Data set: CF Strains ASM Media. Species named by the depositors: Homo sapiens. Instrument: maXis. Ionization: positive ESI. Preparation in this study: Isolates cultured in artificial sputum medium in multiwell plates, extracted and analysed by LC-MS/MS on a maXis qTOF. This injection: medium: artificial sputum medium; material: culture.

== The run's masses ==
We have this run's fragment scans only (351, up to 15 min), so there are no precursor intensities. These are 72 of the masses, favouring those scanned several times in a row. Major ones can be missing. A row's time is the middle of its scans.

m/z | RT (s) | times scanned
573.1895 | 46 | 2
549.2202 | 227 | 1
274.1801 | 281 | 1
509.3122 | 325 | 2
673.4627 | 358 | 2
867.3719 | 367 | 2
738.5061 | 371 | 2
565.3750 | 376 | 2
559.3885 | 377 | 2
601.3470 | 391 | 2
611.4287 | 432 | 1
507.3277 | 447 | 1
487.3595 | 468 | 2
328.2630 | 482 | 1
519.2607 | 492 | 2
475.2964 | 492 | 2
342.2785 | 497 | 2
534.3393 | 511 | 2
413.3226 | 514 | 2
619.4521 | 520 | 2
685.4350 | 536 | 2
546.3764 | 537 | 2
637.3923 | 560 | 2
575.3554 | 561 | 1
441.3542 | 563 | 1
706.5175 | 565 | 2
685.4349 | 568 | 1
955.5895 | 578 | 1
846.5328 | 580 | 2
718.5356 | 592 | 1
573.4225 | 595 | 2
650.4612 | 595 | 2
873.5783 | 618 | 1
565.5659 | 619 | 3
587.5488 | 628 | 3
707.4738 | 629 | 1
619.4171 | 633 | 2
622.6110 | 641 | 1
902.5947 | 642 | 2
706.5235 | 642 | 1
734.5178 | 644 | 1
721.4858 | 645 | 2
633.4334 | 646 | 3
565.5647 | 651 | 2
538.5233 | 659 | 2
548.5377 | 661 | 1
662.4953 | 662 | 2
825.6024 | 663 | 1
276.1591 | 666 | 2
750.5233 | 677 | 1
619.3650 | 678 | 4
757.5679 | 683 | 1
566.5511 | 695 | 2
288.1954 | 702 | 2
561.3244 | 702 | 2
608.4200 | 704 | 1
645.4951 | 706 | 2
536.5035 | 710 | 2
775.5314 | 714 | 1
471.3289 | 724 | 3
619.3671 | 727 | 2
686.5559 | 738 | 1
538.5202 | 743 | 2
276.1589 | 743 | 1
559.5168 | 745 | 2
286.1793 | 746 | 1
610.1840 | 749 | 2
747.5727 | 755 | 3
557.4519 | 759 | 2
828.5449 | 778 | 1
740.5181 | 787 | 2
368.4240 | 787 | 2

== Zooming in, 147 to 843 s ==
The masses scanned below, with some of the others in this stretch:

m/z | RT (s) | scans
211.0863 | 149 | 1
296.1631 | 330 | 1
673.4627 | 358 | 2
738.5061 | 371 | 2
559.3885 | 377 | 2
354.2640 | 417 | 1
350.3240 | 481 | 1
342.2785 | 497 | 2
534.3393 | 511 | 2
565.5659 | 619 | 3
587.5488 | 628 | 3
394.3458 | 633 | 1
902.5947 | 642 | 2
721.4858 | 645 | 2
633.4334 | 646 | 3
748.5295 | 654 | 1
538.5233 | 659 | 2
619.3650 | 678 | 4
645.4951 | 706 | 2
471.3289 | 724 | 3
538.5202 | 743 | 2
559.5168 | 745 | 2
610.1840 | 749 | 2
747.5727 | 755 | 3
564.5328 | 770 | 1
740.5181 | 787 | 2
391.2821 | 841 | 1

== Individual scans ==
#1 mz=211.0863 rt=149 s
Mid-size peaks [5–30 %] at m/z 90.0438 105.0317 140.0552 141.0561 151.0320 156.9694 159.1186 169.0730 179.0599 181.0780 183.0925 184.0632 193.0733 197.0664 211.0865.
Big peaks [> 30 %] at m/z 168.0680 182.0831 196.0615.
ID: Ion C13H11N2O+, likely [M+H]+ of C13H10N2O; structure open.
Possible structures (probability): Pyocyanin, C[n+]1c2ccccc2nc2c([O-])cccc21 as [M+H]+ (25%) | 1-Methoxyphenazine, COc1cccc2nc3ccccc3nc12 as [M+H]+ (9%) | C[n+]1c2ccccc2nc2cc(O)ccc21 as [M]+ (8%) | none of these (58%)
Assigned peaks: m/z 211.0865 C13H11N2O+ (precursor) | m/z 183.0925 C12H11N2+ | m/z 179.0599 C12H7N2+

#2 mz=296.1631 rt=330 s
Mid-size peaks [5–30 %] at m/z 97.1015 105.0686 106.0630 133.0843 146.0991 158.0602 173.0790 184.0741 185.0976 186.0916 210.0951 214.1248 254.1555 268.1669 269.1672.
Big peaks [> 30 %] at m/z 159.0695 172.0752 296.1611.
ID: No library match. No formula scored well. Losses from the precursor: CO to 268.1669. Low-mass fragments fit 97.1015 C7H13+.

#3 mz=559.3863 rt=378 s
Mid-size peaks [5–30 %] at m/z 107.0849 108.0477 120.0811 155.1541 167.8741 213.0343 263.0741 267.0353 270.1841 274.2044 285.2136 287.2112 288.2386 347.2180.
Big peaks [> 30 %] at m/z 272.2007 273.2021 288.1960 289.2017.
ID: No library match. No formula scored well. Low-mass fragments fit 155.1541 C9H19N2+, 120.0811 C8H10N+.

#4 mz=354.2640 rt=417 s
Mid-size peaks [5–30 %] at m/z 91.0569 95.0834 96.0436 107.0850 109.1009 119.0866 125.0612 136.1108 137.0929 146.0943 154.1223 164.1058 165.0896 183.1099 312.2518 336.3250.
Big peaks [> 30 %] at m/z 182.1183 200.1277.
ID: Composition C20H36NO4+; not identified further.
Assigned peaks: m/z 312.2518 C18H34NO3+ | m/z 200.1277 C10H18NO3+ | m/z 182.1183 C10H16NO2+ | m/z 164.1058 C10H14NO+ | m/z 154.1223 C9H16NO+ | m/z 136.1108 C9H14N+ | m/z 119.0866 C9H11+ | m/z 109.1009 C8H13+ | m/z 107.0850 C8H11+ | m/z 96.0436 C5H6NO+

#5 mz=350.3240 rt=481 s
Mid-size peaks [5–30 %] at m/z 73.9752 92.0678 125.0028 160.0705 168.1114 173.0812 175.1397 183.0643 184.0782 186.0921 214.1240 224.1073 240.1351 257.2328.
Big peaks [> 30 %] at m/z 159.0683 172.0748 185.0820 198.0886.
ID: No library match. No formula scored well.

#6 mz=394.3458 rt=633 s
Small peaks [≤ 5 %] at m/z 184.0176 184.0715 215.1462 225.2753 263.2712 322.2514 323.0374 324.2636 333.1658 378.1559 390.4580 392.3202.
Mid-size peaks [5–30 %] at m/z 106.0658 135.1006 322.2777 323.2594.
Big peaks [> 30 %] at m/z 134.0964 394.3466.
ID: Ion C28H44N+, likely [M+H]+ of C28H43N; structure open.
Assigned peaks: m/z 394.3466 C28H44N+ (precursor) | m/z 322.2514 C23H32N+ | m/z 263.2712 C19H35+ | m/z 134.0964 C9H12N+ | m/z 106.0658 C7H8N+

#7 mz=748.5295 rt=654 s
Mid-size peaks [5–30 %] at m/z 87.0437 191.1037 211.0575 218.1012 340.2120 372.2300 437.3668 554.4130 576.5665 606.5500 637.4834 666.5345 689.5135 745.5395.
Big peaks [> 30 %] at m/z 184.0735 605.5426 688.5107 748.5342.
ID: Tentative composition C43H75NO7P+.

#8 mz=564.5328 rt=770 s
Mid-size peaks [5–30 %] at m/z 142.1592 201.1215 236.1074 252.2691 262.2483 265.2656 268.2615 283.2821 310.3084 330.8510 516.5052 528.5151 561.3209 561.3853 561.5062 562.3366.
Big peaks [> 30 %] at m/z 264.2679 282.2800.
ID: Lipid: Cer 18:1;O2/18:1 (C36H69NO3, [M+H]+).
Assigned peaks: m/z 528.5151 C36H66NO+ | m/z 310.3084 C20H40NO+ | m/z 282.2800 C18H36NO+ | m/z 268.2615 C17H34NO+ | m/z 264.2679 C18H34N+ | m/z 252.2691 C17H34N+ | m/z 142.1592 C9H20N+

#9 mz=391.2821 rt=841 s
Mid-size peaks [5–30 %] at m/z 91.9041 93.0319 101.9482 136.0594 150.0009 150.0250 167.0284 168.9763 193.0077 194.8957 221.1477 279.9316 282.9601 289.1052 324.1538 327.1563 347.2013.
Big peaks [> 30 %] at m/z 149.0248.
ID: Tentative composition C24H39O4+. This scan alone may not settle the call. Some main peaks are unassigned, so the spectrum may be mixed.

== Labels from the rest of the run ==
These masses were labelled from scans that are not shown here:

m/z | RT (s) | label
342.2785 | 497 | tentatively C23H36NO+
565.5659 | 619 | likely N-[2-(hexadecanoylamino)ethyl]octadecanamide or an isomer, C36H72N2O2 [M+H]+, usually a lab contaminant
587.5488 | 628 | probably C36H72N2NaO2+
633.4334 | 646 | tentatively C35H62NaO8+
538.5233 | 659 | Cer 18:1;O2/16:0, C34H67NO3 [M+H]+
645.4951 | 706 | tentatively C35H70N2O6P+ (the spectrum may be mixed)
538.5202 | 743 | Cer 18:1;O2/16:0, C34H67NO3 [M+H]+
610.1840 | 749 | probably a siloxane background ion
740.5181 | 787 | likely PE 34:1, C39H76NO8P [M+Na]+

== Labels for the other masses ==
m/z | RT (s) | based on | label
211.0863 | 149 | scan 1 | probably C13H10N2O [M+H]+
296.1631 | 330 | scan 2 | unlabelled
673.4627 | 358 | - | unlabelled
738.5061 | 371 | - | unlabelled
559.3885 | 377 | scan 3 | unlabelled
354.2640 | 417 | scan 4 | C20H36NO4+
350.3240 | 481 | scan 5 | unlabelled
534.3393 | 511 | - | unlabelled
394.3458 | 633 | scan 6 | probably C28H43N [M+H]+
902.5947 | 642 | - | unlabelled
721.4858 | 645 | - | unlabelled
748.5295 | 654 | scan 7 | tentatively C43H75NO7P+
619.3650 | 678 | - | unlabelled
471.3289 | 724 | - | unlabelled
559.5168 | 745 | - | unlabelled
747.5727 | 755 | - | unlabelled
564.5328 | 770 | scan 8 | Cer 18:1;O2/18:1, C36H69NO3 [M+H]+
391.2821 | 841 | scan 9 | tentatively C24H39O4+ (the spectrum may be mixed)